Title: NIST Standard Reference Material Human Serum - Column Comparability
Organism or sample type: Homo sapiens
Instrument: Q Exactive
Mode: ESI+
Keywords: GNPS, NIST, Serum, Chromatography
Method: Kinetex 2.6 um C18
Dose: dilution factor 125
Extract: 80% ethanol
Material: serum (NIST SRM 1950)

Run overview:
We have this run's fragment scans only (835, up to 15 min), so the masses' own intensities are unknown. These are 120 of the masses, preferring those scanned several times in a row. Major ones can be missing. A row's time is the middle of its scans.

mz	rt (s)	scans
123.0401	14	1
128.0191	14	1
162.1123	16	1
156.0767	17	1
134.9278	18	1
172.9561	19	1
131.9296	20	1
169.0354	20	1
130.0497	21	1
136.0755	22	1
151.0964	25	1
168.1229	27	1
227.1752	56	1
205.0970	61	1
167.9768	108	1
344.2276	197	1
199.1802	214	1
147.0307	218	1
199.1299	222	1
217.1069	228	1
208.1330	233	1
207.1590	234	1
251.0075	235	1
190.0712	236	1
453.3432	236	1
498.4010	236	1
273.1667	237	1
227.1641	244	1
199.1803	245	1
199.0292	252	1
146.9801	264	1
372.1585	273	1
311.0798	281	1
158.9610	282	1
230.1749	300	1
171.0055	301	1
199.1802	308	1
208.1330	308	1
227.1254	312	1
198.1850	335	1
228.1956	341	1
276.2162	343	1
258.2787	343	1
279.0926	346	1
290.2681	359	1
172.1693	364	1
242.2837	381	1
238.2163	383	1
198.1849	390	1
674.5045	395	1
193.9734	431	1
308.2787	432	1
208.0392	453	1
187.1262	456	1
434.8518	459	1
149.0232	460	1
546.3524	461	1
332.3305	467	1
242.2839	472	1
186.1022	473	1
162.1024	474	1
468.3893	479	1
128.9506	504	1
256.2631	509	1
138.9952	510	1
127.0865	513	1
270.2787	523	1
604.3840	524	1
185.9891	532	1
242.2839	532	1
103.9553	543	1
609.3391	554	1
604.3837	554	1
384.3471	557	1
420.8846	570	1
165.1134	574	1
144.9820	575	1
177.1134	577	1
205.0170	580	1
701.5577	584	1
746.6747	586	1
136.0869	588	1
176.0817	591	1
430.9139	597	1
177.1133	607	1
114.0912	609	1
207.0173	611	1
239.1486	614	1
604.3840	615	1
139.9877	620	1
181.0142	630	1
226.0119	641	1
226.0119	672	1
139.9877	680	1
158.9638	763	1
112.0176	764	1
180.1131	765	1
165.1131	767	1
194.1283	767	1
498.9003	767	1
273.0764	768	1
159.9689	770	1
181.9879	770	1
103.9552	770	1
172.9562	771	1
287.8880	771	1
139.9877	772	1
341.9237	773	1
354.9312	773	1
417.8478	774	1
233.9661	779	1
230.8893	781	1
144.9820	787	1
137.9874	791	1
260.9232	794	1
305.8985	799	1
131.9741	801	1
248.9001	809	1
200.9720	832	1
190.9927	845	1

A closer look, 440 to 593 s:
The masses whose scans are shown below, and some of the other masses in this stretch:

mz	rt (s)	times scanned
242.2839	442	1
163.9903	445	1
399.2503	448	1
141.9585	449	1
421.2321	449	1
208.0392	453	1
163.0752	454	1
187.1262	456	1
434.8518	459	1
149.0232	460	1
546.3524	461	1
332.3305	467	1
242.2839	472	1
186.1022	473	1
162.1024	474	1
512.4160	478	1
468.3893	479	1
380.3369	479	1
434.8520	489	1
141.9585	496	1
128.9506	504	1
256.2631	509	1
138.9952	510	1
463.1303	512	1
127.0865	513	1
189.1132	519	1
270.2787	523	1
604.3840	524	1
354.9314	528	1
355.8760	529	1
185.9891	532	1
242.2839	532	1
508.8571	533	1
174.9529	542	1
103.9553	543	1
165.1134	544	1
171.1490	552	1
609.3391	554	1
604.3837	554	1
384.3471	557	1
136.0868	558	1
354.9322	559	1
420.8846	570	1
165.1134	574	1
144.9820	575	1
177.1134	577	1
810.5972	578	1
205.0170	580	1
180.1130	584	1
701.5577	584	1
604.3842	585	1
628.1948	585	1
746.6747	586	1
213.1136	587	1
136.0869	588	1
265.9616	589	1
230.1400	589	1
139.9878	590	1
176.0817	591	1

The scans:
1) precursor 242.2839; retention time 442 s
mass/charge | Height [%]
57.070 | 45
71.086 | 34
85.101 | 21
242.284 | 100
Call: Ion formula C16H36N+; adduct and structure open.
Peak assignments:
- 242.284 C16H36N+ (precursor)
- 85.101 C6H13+
- 71.086 C5H11+
- 57.070 C4H9+

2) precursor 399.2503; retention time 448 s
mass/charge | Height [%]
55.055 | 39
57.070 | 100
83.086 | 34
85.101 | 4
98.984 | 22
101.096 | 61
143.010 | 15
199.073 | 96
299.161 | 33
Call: Tri(butoxyethyl)phosphate, CCCCOCCOP(=O)(OCCOCCCC)OCCOCCCC; C18H39O7P, [M+H]+. No standard was run.
Peak assignments:
- 299.161 C12H28O6P+ (piece *OP(=O)(OCCOCCCC)OCCOCCCC)
- 199.073 C6H16O5P+
- 143.010 C2H8O5P+
- 101.096 C6H13O+ (piece *CCOCCCC)
- 98.984 H4O4P+
- 85.101 C6H13+
- 83.086 C6H11+
- 57.070 C4H9+ (piece *CCCC)
- 55.055 C4H7+
Candidates for C18H39O7P [M+H]+, with the chance of each:
- Tri(butoxyethyl)phosphate, CCCCOCCOP(=O)(OCCOCCCC)OCCOCCCC, p=0.97
- other, p=0.03

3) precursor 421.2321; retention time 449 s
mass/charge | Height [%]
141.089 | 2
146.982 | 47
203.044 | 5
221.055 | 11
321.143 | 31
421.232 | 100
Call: Appears at about the same time as scan 2, and the two masses fit one molecule, C18H39O7P, as [M+H]+ there and [M+Na]+ here. The ion is then C18H39NaO7P+.
Peak assignments:
- 421.232 C18H39NaO7P+ (precursor)
- 321.143 C12H27NaO6P+
- 221.055 C6H15NaO5P+
- 203.044 C6H13NaO4P+
- 146.982 C2H5NaO4P+
- 141.089 C6H14NaO2+
Candidates for C18H39O7P [M+Na]+, with the chance of each:
- Tri(butoxyethyl)phosphate, CCCCOCCOP(=O)(OCCOCCCC)OCCOCCCC, p=0.17
- other, p=0.83

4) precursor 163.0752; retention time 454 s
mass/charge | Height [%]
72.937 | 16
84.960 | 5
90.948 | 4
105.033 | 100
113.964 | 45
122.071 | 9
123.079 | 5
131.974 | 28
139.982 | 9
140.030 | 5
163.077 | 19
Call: Ion formula C10H11O2+; adduct and structure open.
Peak assignments:
- 105.033 C7H5O+

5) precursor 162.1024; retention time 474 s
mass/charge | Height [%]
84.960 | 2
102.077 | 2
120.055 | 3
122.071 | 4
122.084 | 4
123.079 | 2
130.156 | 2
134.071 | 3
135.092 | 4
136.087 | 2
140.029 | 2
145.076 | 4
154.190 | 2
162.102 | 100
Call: Ion C9H12N3+, likely [M+H]+ of C9H11N3; structure open.
Peak assignments:
- 162.102 C9H12N3+ (precursor)
- 145.076 C9H9N2+
- 136.087 C7H10N3+
- 135.092 C8H11N2+
- 134.071 C7H8N3+
- 123.079 C6H9N3+•
- 122.084 C7H10N2+•
- 122.071 C6H8N3+
- 120.055 C6H6N3+
Candidates for C9H11N3 [M+H]+, with the chance of each:
- 3-methyl-3,4-dihydro-1,7-naphthyridin-8-amine, CC1C=Nc2c(ccnc2N)C1, p=0.16
- Nc1ncnc2c1C1CCCC21, p=0.06
- 2-(cyclopenten-1-yl)pyrimidin-5-amine, Nc1cnc(C2=CCCC2)nc1, p=0.05
- other, p=0.73

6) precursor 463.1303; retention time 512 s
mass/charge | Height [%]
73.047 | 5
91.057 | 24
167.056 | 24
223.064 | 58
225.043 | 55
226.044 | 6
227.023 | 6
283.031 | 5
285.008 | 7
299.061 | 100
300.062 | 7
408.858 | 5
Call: Reads as siloxane background ion.

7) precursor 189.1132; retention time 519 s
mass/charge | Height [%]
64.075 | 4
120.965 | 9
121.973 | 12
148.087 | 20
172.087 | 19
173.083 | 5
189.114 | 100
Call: Ion formula C10H13N4+; adduct and structure open.
Peak assignments:
- 189.114 C10H13N4+ (precursor)
- 172.087 C10H10N3+
- 148.087 C8H10N3+

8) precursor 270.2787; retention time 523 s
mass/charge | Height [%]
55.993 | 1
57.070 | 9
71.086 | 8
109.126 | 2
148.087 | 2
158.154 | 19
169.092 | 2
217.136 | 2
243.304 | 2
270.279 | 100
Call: Ion C17H36NO+, likely [M+H]+ of C17H35NO; structure open.
Peak assignments:
- 270.279 C17H36NO+ (precursor)
- 158.154 C9H20NO+
- 71.086 C5H11+
- 57.070 C4H9+
Candidates for C17H35NO [M+H]+, with the chance of each:
- N,N-bis(2-ethylhexyl)formamide, CCCCC(CC)CN(C=O)CC(CC)CCCC, p=0.28
- N,N-dioctylformamide, CCCCCCCCN(C=O)CCCCCCCC, p=0.06
- N-octylnonanamide, CCCCCCCCNC(=O)CCCCCCCC, p=0.04
- other, p=0.62

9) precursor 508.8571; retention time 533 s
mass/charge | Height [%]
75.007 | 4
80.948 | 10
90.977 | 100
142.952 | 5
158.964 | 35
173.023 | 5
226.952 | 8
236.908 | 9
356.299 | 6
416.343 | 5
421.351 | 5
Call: Reads as inorganic or metal-containing ion.

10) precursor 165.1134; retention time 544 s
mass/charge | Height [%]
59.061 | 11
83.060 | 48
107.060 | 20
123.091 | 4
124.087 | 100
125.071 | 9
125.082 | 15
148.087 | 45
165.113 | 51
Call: Ion formula C8H13N4+; adduct and structure open.
Peak assignments:
- 165.113 C8H13N4+ (precursor)
- 148.087 C8H10N3+
- 125.082 C5H9N4+
- 124.087 C6H10N3+
- 123.091 C7H11N2+
- 107.060 C6H7N2+
- 83.060 C4H7N2+
- 59.061 C2H7N2+

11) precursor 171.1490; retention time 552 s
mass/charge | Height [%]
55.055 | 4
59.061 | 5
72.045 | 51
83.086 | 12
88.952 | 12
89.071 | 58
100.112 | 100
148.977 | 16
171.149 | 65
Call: Ion C9H19N2O+, likely [M+H]+ of C9H18N2O; structure open.
Peak assignments:
- 171.149 C9H19N2O+ (precursor)
- 100.112 C6H14N+
- 89.071 C3H9N2O+
- 83.086 C6H11+
- 72.045 C3H6NO+
- 59.061 C2H7N2+
- 55.055 C4H7+

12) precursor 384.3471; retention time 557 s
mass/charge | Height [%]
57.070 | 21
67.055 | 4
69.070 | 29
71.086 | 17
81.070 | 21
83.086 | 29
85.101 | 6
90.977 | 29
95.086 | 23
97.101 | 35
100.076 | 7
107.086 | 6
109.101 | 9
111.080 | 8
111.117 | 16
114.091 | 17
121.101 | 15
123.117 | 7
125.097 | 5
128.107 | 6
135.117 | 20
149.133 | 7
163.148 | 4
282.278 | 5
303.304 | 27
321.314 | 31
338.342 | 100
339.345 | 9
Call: Ion C23H46NO3+, likely [M+H]+ of C23H45NO3; structure open.
Peak assignments:
- 338.342 C22H44NO+
- 321.314 C22H41O+
- 303.304 C22H39+
- 282.278 C18H36NO+
- 163.148 C12H19+
- 149.133 C11H17+
- 135.117 C10H15+
- 128.107 C7H14NO+
- 125.097 C8H13O+
- 123.117 C9H15+
- 121.101 C9H13+
- 114.091 C6H12NO+
- 111.117 C8H15+
- 111.080 C7H11O+
- 109.101 C8H13+
- 107.086 C8H11+
- 100.076 C5H10NO+
- 97.101 C7H13+
- 95.086 C7H11+
- 85.101 C6H13+
- 83.086 C6H11+
- 81.070 C6H9+
- 71.086 C5H11+
- 69.070 C5H9+
- 67.055 C5H7+
- 57.070 C4H9+

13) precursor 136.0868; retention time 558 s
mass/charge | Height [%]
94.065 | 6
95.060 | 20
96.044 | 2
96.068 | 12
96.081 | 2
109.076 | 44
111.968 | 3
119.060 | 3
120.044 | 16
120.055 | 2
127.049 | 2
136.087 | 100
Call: Ion formula C7H10N3+; adduct and structure open.
Peak assignments:
- 136.087 C7H10N3+ (precursor)
- 120.055 C6H6N3+
- 119.060 C7H7N2+
- 109.076 C6H9N2+
- 96.081 C6H10N+
- 95.060 C5H7N2+
- 94.065 C6H8N+

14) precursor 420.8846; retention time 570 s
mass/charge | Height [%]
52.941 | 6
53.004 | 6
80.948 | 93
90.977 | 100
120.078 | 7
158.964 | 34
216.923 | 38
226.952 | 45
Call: Reads as inorganic or metal-containing ion.

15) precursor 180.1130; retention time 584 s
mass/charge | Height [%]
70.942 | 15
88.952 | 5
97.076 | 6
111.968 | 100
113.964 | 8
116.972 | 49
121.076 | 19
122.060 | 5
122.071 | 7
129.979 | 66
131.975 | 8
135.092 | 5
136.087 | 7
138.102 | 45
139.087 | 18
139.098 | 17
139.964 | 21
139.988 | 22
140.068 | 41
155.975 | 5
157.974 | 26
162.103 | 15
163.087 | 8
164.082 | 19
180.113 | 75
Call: Ion formula probably C9H14N3O+. Another ion of the same compound would help confirm this. Much of the strong signal is not assigned to this ion.

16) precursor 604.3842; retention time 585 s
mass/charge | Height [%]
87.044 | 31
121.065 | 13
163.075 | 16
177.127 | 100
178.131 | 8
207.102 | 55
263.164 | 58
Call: [M+NH4]+ of C34H50O8, probably Cc1cc(CCC(=O)OCCOCCOCCOC(=O)CCc2cc(C)c(O)c(C(C)(C)C)c2)cc(C(C)(C)C)c1O. Likely class: Benzene and substituted derivatives.
Peak assignments:
- 263.164 C16H23O3+ (piece *CCOC(=O)CCc1cc(C)c(O)c(C(C)(C)C)c1)
- 207.102 C12H15O3+
- 177.127 C12H17O+ (piece *Cc1cc(C)c(O)c(C(C)(C)C)c1)
- 163.075 C10H11O2+
- 121.065 C8H9O+
- 87.044 C4H7O2+
Candidates for C34H50O8 [M+NH4]+, with the chance of each:
- Cc1cc(CCC(=O)OCCOCCOCCOC(=O)CCc2cc(C)c(O)c(C(C)(C)C)c2)cc(C(C)(C)C)c1O, p=0.85
- other, p=0.15

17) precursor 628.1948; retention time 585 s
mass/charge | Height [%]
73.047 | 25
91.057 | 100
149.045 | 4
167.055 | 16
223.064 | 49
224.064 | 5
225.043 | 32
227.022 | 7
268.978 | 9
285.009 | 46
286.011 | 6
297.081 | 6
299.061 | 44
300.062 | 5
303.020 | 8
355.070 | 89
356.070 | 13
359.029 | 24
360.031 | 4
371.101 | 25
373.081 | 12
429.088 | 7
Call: Reads as siloxane background ion.

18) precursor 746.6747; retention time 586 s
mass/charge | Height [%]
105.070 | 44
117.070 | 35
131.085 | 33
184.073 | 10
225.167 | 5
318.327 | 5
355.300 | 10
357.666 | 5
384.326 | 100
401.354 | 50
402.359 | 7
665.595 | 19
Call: Formula: undetermined. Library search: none.

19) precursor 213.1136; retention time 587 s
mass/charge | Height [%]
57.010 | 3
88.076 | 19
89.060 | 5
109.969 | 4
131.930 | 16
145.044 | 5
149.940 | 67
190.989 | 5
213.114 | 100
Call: Reads as inorganic or metal-containing ion. A better scan would help confirm this.

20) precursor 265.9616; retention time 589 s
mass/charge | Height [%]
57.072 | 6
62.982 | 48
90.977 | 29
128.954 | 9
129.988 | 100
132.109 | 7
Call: Reads as inorganic or metal-containing ion.

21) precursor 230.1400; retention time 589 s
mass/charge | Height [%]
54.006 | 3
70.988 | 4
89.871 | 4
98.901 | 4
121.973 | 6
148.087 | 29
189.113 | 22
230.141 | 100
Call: Ion formula probably C12H16N5+. A better scan would help confirm this.
Peak assignments:
- 230.141 C12H16N5+ (precursor)
- 189.113 C10H13N4+
- 148.087 C8H10N3+

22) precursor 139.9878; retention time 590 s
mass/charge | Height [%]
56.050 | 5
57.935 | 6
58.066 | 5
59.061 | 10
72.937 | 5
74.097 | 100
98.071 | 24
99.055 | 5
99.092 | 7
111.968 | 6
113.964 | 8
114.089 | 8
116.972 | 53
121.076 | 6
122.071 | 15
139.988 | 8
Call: Formula: undetermined. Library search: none.

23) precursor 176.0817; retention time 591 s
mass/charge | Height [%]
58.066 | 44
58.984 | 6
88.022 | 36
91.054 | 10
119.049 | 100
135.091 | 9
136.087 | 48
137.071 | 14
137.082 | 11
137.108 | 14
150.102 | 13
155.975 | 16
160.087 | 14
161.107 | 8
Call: Ion formula probably C9H10N3O+.
Peak assignments:
- 137.071 C7H9N2O+
- 119.049 C8H7O+
- 91.054 C7H7+

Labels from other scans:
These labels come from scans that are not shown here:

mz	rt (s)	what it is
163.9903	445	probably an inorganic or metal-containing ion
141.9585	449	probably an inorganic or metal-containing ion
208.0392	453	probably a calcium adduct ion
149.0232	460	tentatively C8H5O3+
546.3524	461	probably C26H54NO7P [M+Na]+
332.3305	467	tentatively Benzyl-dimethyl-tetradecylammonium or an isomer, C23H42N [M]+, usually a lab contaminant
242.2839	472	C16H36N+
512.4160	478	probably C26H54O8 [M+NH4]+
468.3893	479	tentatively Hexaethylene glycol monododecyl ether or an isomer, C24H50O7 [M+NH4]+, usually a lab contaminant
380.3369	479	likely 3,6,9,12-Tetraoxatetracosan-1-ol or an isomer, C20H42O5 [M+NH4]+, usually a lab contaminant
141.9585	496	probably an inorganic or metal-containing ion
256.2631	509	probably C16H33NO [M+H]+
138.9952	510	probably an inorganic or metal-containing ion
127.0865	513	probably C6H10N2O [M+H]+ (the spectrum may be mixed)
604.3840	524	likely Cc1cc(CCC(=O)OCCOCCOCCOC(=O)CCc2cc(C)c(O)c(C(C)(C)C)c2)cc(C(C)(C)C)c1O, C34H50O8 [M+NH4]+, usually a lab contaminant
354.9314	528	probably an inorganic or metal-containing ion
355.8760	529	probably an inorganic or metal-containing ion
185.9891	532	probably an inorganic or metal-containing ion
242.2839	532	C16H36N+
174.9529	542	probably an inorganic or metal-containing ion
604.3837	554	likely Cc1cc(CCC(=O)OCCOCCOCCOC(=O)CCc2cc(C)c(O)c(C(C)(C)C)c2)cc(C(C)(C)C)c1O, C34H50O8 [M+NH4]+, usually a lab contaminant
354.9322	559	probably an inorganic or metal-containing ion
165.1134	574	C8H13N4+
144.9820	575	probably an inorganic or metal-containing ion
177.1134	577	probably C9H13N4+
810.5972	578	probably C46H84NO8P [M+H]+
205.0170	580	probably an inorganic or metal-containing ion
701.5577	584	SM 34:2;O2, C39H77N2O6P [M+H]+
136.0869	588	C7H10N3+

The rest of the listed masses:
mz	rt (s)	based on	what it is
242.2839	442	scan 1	C16H36N+
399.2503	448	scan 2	Tri(butoxyethyl)phosphate, C18H39O7P [M+H]+, usually a lab contaminant
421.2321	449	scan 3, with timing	probably [M+Na]+ of the molecule that gives 399.2503 (Tri(butoxyethyl)phosphate), usually a lab contaminant
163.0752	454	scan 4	C10H11O2+
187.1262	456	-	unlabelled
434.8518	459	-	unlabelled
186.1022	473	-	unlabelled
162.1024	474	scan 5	probably C9H11N3 [M+H]+
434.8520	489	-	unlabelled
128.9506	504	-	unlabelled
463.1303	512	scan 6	probably a siloxane background ion
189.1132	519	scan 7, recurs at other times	C10H13N4+ (perhaps background, or a peak's tail)
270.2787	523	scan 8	probably C17H35NO [M+H]+
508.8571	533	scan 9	probably an inorganic or metal-containing ion
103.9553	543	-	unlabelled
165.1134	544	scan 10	C8H13N4+
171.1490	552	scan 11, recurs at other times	probably C9H18N2O [M+H]+ (perhaps background, or a peak's tail)
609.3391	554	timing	probably [M+Na]+ of the molecule that gives 604.3837 (C34H50O8), usually a lab contaminant
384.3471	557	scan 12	probably C23H45NO3 [M+H]+
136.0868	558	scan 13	C7H10N3+
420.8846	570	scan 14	probably an inorganic or metal-containing ion
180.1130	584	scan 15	tentatively C9H14N3O+ (the spectrum may be mixed)
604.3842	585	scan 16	likely Cc1cc(CCC(=O)OCCOCCOCCOC(=O)CCc2cc(C)c(O)c(C(C)(C)C)c2)cc(C(C)(C)C)c1O, C34H50O8 [M+NH4]+, usually a lab contaminant
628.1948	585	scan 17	probably a siloxane background ion
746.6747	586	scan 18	unlabelled
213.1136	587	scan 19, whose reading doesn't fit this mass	unlabelled
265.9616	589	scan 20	probably an inorganic or metal-containing ion
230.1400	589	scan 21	tentatively C12H16N5+
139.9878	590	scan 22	unlabelled
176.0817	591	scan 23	tentatively C9H10N3O+

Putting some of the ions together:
- At 448 s, 2 masses probably come from one molecule, Tri(butoxyethyl)phosphate (C18H39O7P), usually a lab contaminant: 399.2503 [M+H]+ and 421.2321 [M+Na]+.
- At 554 s, 2 masses probably come from one molecule, likely Cc1cc(CCC(=O)OCCOCCOCCOC(=O)CCc2cc(C)c(O)c(C(C)(C)C)c2)cc(C(C)(C)C)c1O (C34H50O8), usually a lab contaminant: 604.3837 [M+NH4]+ and 609.3391 [M+Na]+.